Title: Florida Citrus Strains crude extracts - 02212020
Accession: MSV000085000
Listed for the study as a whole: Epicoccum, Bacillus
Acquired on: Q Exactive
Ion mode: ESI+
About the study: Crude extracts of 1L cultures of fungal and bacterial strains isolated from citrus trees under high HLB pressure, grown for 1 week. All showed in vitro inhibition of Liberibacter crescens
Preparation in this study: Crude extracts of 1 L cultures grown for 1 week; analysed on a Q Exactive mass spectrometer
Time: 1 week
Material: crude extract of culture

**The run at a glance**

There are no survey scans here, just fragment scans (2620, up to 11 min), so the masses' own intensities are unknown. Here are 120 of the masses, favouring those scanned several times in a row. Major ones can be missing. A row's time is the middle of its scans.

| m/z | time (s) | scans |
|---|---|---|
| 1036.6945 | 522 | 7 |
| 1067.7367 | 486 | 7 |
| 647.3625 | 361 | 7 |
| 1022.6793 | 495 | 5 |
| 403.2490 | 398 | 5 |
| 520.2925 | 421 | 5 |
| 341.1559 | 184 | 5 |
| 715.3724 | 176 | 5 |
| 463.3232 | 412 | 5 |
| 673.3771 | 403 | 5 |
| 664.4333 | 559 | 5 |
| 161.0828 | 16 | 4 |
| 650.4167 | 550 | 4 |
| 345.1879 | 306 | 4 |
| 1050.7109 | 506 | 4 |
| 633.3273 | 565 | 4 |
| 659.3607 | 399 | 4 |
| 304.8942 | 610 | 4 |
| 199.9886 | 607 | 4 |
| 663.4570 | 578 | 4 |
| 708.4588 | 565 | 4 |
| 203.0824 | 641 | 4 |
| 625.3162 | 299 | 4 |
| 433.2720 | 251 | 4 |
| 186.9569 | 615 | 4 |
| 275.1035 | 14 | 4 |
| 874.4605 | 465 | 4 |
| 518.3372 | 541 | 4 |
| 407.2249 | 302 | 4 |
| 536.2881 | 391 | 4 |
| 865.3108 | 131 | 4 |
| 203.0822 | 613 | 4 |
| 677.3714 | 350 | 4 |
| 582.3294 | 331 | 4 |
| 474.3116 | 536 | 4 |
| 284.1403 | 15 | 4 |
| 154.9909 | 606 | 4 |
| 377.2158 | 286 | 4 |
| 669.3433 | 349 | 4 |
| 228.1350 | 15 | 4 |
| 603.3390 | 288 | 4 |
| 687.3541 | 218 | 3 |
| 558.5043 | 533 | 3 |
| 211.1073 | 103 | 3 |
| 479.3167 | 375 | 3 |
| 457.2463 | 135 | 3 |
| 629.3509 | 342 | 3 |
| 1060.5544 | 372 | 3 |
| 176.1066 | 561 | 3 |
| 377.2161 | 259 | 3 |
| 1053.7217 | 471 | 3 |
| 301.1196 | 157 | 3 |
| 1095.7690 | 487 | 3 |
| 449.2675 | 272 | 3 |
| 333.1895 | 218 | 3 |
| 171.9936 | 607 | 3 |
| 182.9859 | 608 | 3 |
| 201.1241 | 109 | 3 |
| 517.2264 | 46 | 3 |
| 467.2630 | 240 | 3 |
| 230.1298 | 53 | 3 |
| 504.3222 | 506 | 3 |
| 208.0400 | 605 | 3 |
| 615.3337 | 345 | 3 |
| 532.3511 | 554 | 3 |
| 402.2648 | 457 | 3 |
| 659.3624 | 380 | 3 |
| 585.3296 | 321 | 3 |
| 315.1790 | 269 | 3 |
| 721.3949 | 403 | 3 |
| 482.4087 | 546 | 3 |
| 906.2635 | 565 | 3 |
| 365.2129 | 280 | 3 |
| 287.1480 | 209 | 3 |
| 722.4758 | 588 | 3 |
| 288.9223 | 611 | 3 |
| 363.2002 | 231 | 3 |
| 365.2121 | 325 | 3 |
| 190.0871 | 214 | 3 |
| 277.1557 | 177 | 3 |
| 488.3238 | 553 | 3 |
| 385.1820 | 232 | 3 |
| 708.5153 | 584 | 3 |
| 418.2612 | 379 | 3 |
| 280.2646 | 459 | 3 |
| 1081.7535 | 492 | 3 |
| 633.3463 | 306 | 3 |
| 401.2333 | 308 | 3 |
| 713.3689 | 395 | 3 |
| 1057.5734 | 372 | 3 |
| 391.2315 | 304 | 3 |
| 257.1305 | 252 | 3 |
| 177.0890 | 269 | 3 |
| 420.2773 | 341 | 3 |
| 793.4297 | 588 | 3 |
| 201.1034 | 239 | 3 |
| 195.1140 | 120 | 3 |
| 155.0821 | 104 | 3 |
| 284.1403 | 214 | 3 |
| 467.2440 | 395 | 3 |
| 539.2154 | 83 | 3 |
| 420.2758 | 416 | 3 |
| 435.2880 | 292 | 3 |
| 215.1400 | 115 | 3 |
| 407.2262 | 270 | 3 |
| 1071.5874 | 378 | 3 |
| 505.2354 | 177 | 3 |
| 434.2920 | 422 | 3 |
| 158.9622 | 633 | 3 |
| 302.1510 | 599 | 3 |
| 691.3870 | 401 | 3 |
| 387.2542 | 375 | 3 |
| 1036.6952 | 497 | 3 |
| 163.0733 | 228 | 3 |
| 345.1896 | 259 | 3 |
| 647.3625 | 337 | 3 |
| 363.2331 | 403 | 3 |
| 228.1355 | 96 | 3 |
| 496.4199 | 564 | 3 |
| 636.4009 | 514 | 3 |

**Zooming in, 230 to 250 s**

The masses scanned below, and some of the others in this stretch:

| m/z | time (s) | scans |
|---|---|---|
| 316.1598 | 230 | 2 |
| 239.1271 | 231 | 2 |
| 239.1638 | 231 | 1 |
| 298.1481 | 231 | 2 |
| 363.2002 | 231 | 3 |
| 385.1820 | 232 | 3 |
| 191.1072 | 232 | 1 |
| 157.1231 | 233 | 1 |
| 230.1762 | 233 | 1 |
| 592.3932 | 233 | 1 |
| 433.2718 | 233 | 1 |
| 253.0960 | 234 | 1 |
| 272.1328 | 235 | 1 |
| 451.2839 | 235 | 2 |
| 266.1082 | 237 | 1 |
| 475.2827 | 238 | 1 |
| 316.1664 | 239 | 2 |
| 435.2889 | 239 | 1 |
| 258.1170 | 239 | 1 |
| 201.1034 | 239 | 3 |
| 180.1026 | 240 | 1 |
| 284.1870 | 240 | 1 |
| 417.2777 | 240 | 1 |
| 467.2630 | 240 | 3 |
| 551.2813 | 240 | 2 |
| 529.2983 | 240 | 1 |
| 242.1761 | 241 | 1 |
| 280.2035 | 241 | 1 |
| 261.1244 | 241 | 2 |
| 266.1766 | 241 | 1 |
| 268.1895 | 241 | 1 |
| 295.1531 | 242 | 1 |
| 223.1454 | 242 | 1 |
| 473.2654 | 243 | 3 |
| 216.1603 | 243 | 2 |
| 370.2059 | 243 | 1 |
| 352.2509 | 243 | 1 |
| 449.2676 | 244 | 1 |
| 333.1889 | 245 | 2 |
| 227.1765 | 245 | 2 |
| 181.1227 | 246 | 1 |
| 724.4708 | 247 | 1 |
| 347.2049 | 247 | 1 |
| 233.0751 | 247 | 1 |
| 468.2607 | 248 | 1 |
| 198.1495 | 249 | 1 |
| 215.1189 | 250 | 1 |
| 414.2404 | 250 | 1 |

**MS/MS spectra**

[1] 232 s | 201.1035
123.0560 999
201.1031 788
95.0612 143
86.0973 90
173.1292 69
C12H13N2O+; most likely C12H12N2O as [M+H]+. No structure assigned.
Possible structures for C12H12N2O [M+H]+ (probability):
3-benzyl-5-methyl-1H-pyrazin-2-one, Cc1c[nH]c(=O)c(Cc2ccccc2)n1 (0.19)
Cc1cnc(Cc2ccccc2)c(=O)[nH]1 (in silico) (0.04)
not listed (0.77)
Peak assignments:
95.0612 = C5H7N2+
123.0560 = C6H7N2O+
201.1031 = C12H13N2O+ precursor

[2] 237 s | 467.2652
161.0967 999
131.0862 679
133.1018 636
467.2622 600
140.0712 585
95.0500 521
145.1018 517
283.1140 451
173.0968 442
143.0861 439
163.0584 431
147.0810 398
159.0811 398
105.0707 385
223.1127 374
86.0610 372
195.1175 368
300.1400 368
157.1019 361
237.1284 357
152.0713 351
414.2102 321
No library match. No confident formula. Low-mass fragments fit 157.1019 C12H13+, 152.0713 C8H10NO2+, 145.1018 C11H13+, 143.0861 C11H11+, 140.0712 C7H10NO2+, 133.1018 C10H13+, 131.0862 C10H11+, 105.0707 C8H9+, 95.0500 C6H7O+, 86.0610 C4H8NO+.

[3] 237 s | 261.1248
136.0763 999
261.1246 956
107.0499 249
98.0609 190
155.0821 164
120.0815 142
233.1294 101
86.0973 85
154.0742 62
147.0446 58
C14H16N2O3, [M+H]+: cyclo(tyrosyl-prolyl) or an isomer (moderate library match). c1cc(O)ccc1CC1NC(=O)C2CCCN2C1=O. (Organic acids and derivatives / Carboxylic acids and derivatives).
Peak assignments:
98.0609 = C5H8NO+
107.0499 = C7H7O+
136.0763 = C8H10NO+
147.0446 = C9H7O2+
155.0821 = C7H11N2O2+
233.1294 = C13H17N2O2+
261.1246 = C14H17N2O3+ precursor

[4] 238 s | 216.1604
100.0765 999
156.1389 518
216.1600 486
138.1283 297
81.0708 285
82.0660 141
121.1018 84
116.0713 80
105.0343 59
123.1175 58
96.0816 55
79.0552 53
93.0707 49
Composition C11H22NO3+; not identified further.
Peak assignments:
79.0552 = C6H7+
81.0708 = C6H9+
82.0660 = C5H8N+
93.0707 = C7H9+
96.0816 = C6H10N+
100.0765 = C5H10NO+
105.0343 = C7H5O+
116.0713 = C5H10NO2+
121.1018 = C9H13+
123.1175 = C9H15+
138.1283 = C9H16N+
156.1389 = C9H18NO+
216.1600 = C11H22NO3+ precursor

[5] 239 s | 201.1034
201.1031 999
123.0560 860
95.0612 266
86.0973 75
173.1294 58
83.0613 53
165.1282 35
C12H13N2O+; most likely C12H12N2O as [M+H]+. No structure assigned.
Possible structures for C12H12N2O [M+H]+ (probability):
3-benzyl-5-methyl-1H-pyrazin-2-one, Cc1c[nH]c(=O)c(Cc2ccccc2)n1 (0.14)
Cc1cnc(Cc2ccccc2)c(=O)[nH]1 (in silico) (0.06)
not listed (0.80)
Peak assignments:
83.0613 = C4H7N2+
95.0612 = C5H7N2+
123.0560 = C6H7N2O+
201.1031 = C12H13N2O+ precursor

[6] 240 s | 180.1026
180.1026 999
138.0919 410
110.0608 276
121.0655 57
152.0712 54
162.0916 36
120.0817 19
[M+H]+, C10H13NO2, CCOc1ccc(NC(C)=O)cc1, phenacetin [level 2] The isomer propham (CC(C)OC(=O)Nc1ccccc1) fits about as well. Class: Benzenoids > Benzene and substituted derivatives.
Peak assignments:
110.0608 = C6H8NO+
138.0919 = C8H12NO+
152.0712 = C8H10NO2+
162.0916 = C10H12NO+
180.1026 = C10H14NO2+ precursor

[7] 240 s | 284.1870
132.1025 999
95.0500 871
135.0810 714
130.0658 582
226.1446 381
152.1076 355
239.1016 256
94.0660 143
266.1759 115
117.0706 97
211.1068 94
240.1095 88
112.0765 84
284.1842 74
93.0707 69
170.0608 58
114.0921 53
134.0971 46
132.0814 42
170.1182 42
Composition C15H26NO4+; not identified further.
Peak assignments:
93.0707 = C7H9+
94.0660 = C6H8N+
95.0500 = C6H7O+
112.0765 = C6H10NO+
114.0921 = C6H12NO+
117.0706 = C9H9+
130.0658 = C9H8N+
132.0814 = C9H10N+
132.1025 = C6H14NO2+
134.0971 = C9H12N+
135.0810 = C9H11O+
152.1076 = C9H14NO+
170.1182 = C9H16NO2+
226.1446 = C12H20NO3+
266.1759 = C15H24NO3+
284.1842 = C15H26NO4+ precursor

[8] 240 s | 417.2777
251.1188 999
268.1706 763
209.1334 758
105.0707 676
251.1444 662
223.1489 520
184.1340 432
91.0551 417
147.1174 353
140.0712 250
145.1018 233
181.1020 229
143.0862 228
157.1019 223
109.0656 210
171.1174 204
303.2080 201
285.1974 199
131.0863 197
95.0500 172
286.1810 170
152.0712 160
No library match. Candidate ion formulas, none certain: C24H37N2O4+, score 0.39. Low-mass fragments fit 171.1174 C13H15+, 157.1019 C12H13+, 152.0712 C8H10NO2+, 147.1174 C11H15+, 145.1018 C11H13+, 143.0862 C11H11+, 140.0712 C7H10NO2+, 131.0863 C10H11+, 109.0656 C7H9O+, 105.0707 C8H9+, 95.0500 C6H7O+, 91.0551 C7H7+. Often a marker: 91.0551 (benzyl or tropylium); isomers are possible.

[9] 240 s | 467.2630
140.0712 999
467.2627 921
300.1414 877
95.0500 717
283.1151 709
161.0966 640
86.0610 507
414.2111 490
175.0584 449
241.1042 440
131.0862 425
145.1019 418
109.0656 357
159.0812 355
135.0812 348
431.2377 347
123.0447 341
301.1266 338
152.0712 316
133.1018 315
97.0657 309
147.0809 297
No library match. No confident formula. Low-mass fragments fit 152.0712 C8H10NO2+, 145.1019 C11H13+, 140.0712 C7H10NO2+, 135.0812 C9H11O+, 133.1018 C10H13+, 131.0862 C10H11+, 123.0447 C7H7O2+, 109.0656 C7H9O+, 97.0657 C6H9O+, 95.0500 C6H7O+, 86.0610 C4H8NO+.

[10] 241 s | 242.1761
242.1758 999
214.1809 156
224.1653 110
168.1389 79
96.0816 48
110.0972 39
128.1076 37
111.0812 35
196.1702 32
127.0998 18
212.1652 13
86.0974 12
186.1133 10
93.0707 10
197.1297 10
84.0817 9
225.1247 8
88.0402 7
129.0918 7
Composition C13H24NO3+; not identified further. Class: Carboxylic acids and derivatives.
Peak assignments:
84.0817 = C5H10N+
86.0974 = C5H12N+
88.0402 = C3H6NO2+
93.0707 = C7H9+
96.0816 = C6H10N+
110.0972 = C7H12N+
111.0812 = C7H11O+
128.1076 = C7H14NO+
129.0918 = C7H13O2+
168.1389 = C10H18NO+
186.1133 = C9H16NO3+
196.1702 = C12H22NO+
212.1652 = C12H22NO2+
214.1809 = C12H24NO2+
224.1653 = C13H22NO2+
242.1758 = C13H24NO3+ precursor

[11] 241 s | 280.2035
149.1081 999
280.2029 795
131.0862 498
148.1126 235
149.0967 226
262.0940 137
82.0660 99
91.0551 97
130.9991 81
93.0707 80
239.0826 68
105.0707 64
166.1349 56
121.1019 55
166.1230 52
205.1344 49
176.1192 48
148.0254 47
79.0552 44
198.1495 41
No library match. Candidate ion formulas, none certain: C15H26N3O2+, score 0.29. Low-mass fragments fit 149.1081 C9H13N2+, 149.0967 C10H13O+, 148.1126 C10H14N+, 131.0862 C10H11+, 121.1019 C9H13+, 105.0707 C8H9+, 93.0707 C7H9+, 91.0551 C7H7+, 82.0660 C5H8N+.

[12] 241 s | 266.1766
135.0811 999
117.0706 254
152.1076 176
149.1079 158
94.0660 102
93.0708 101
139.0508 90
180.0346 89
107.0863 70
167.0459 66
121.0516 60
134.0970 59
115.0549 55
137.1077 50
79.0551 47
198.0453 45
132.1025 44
Composition C15H24NO3+; not identified further.
Peak assignments:
79.0551 = C6H7+
93.0708 = C7H9+
94.0660 = C6H8N+
107.0863 = C8H11+
115.0549 = C9H7+
117.0706 = C9H9+
132.1025 = C6H14NO2+
134.0970 = C9H12N+
135.0811 = C9H11O+
152.1076 = C9H14NO+

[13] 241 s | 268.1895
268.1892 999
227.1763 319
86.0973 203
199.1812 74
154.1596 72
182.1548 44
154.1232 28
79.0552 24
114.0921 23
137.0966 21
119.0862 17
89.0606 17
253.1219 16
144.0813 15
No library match. No confident formula. Low-mass fragments fit 154.1596 C10H20N+, 154.1232 C9H16NO+, 137.0966 C9H13O+, 119.0862 C9H11+, 114.0921 C6H12NO+, 89.0606 C4H9O2+, 86.0973 C5H12N+. Often a marker: 86.0973 (leucine or isoleucine immonium); isomers are possible.

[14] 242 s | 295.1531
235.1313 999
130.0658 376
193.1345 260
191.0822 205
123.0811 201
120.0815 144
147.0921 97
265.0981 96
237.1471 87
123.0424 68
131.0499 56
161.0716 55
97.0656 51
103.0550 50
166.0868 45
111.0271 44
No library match. No confident formula. Mass differences fit C2H4O2 to 235.1313. Low-mass fragments fit 147.0921 C9H11N2+, 130.0658 C9H8N+, 123.0811 C8H11O+, 120.0815 C8H10N+, 97.0656 C6H9O+. Often a marker: 130.0658 (indole methylene); isomers are possible.

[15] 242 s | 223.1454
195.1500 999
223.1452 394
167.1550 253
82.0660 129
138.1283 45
Composition C12H19N2O2+; not identified further. Class: Carboxylic acids and derivatives.
Peak assignments:
82.0660 = C5H8N+
138.1283 = C9H16N+
167.1550 = C10H19N2+
195.1500 = C11H19N2O+
223.1452 = C12H19N2O2+ precursor

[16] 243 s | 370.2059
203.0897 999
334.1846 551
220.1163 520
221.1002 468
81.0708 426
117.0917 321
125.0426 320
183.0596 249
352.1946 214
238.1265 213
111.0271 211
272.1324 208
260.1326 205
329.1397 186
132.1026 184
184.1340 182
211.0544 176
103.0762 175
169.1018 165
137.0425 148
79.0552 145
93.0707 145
Tentative composition C19H32NO4S+.
Peak assignments:
79.0552 = C6H7+
81.0708 = C6H9+
93.0707 = C7H9+
103.0762 = C5H11O2+
111.0271 = C6H7S+
117.0917 = C6H13O2+
125.0426 = C7H9S+
132.1026 = C6H14NO2+
137.0425 = C8H9S+
169.1018 = C13H13+
184.1340 = C10H18NO2+
203.0897 = C13H15S+
220.1163 = C13H18NS+
221.1002 = C13H17OS+
238.1265 = C13H20NOS+
260.1326 = C12H22NO3S+
272.1324 = C13H22NO3S+
334.1846 = C19H28NO2S+
352.1946 = C19H30NO3S+

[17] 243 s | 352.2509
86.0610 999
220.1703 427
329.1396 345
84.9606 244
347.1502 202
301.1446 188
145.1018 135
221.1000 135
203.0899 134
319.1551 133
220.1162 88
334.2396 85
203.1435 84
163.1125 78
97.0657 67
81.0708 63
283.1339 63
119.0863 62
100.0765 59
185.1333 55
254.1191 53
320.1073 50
Tentative composition C20H34NO4+.
Peak assignments:
81.0708 = C6H9+
86.0610 = C4H8NO+
97.0657 = C6H9O+
100.0765 = C5H10NO+
119.0863 = C9H11+
145.1018 = C11H13+
163.1125 = C11H15O+
185.1333 = C14H17+
203.1435 = C14H19O+
220.1703 = C14H22NO+
334.2396 = C20H32NO3+

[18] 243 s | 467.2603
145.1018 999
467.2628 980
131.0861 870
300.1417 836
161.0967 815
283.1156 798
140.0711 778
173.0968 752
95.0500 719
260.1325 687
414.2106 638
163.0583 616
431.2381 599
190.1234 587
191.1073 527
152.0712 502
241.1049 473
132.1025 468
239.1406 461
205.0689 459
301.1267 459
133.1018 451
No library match. No confident formula. Mass differences fit 2 H2O to 431.2381. Low-mass fragments fit 152.0712 C8H10NO2+, 145.1018 C11H13+, 140.0711 C7H10NO2+, 133.1018 C10H13+, 132.1025 C6H14NO2+, 131.0861 C10H11+, 95.0500 C6H7O+.

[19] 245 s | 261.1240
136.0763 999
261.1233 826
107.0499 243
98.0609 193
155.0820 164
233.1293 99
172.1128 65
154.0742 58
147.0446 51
Level 3: C14H16N2O3 | [M+H]+ | cyclo(tyrosyl-prolyl) or isomer | O=C1NC(Cc2ccc(O)cc2)C(=O)N2CCCC12. Compound class: Carboxylic acids and derivatives.
Peak assignments:
98.0609 = C5H8NO+
107.0499 = C7H7O+
136.0763 = C8H10NO+
147.0446 = C9H7O2+
155.0820 = C7H11N2O2+
233.1293 = C13H17N2O2+
261.1233 = C14H17N2O3+ precursor

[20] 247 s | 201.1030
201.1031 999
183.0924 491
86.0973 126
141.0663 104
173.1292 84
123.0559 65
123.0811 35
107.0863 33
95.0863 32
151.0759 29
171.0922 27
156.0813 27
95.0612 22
C12H13N2O+; most likely C12H12N2O as [M+H]+. No structure assigned.
Peak assignments:
95.0612 = C5H7N2+
107.0863 = C8H11+
123.0559 = C6H7N2O+
123.0811 = C8H11O+
156.0813 = C11H10N+
171.0922 = C11H11N2+
183.0924 = C12H11N2+
201.1031 = C12H13N2O+ precursor

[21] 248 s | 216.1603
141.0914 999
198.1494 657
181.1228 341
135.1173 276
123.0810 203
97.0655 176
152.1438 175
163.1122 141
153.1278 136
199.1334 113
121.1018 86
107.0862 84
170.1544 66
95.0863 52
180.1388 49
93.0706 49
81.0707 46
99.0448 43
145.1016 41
C11H22NO3+; most likely C11H21NO3 as [M+H]+. No structure assigned.
Possible structures for C11H21NO3 [M+H]+ (probability):
11-amino-11-oxoundecanoic acid, NC(=O)CCCCCCCCCC(=O)O (in silico) (0.19)
11-amino-2-oxoundecanoic acid, NCCCCCCCCCC(=O)C(=O)O (0.03)
not listed (0.78)
Peak assignments:
81.0707 = C6H9+
93.0706 = C7H9+
95.0863 = C7H11+
97.0655 = C6H9O+
99.0448 = C5H7O2+
107.0862 = C8H11+
121.1018 = C9H13+
123.0810 = C8H11O+
135.1173 = C10H15+
141.0914 = C8H13O2+
145.1016 = C11H13+
152.1438 = C10H18N+
153.1278 = C10H17O+
163.1122 = C11H15O+
170.1544 = C10H20NO+
180.1388 = C11H18NO+
181.1228 = C11H17O2+
198.1494 = C11H20NO2+
199.1334 = C11H19O3+

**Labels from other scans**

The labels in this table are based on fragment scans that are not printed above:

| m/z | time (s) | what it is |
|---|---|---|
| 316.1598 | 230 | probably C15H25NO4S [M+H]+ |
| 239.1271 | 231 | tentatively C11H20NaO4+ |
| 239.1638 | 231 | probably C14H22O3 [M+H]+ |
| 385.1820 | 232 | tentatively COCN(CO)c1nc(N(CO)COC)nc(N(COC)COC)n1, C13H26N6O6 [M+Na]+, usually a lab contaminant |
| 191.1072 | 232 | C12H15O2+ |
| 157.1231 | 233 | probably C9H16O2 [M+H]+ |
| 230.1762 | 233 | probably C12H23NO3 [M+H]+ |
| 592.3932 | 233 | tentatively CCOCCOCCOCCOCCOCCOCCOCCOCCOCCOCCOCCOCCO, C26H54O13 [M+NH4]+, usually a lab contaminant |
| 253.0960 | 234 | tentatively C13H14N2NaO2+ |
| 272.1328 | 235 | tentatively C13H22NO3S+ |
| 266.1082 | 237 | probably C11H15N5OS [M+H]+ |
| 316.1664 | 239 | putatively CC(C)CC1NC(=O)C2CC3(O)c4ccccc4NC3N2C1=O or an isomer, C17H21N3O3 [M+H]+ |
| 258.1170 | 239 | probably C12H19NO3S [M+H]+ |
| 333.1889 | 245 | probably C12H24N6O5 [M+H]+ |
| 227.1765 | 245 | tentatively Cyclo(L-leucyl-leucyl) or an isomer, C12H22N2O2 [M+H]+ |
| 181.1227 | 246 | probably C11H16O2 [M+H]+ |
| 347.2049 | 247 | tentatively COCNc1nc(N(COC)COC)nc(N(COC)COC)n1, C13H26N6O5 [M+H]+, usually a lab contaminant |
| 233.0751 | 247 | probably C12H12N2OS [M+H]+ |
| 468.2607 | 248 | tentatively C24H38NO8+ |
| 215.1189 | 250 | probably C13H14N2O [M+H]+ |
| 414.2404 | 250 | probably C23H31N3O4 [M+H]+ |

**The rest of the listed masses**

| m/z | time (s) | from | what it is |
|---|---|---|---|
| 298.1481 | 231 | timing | probably [M+H-H2O]+ of the molecule that gives 316.1598 (C15H25NO4S) |
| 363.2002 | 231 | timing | probably [M+H]+ of the molecule that gives 385.1820 (tentatively COCN(CO)c1nc(N(CO)COC)nc(N(COC)COC)n1), usually a lab contaminant |
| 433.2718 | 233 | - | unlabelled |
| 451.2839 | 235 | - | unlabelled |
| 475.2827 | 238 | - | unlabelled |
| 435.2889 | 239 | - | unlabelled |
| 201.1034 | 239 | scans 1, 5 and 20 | probably C12H12N2O [M+H]+ |
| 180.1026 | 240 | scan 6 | putatively phenacetin or an isomer, C10H13NO2 [M+H]+ |
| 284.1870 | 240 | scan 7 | C15H26NO4+ |
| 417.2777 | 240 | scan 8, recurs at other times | unlabelled (perhaps background, or a peak's tail) |
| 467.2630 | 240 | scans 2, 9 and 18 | unlabelled |
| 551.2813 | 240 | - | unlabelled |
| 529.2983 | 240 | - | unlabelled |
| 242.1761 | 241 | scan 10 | C13H24NO3+ |
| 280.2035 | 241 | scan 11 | unlabelled |
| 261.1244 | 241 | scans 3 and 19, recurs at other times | tentatively cyclo(tyrosyl-prolyl) or an isomer, C14H16N2O3 [M+H]+ (perhaps background, or a peak's tail) |
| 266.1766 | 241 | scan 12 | C15H24NO3+ |
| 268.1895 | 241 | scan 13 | unlabelled |
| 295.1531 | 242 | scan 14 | unlabelled |
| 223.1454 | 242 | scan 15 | C12H19N2O2+ |
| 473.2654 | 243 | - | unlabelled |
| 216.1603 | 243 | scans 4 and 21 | probably C11H21NO3 [M+H]+ |
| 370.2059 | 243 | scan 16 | tentatively C19H32NO4S+ |
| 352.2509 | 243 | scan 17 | tentatively C20H34NO4+ |
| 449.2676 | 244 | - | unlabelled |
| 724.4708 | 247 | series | probably a PEG-type polymer or detergent, one of a series 44.026 Da apart in neutral mass |
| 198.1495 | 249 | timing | probably [M+NH4]+ of the molecule that gives 181.1227 (C11H16O2) |

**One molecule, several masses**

- At 230 s, 2 masses probably come from one molecule, C15H25NO4S: 316.1598 [M+H]+ and 298.1481 [M+H-H2O]+.
- At 232 s, 2 masses probably come from one molecule, tentatively COCN(CO)c1nc(N(CO)COC)nc(N(COC)COC)n1 (C13H26N6O6), usually a lab contaminant: 385.1820 [M+Na]+ and 363.2002 [M+H]+.
- At 246 s, 2 masses probably come from one molecule, C11H16O2: 181.1227 [M+H]+ and 198.1495 [M+NH4]+.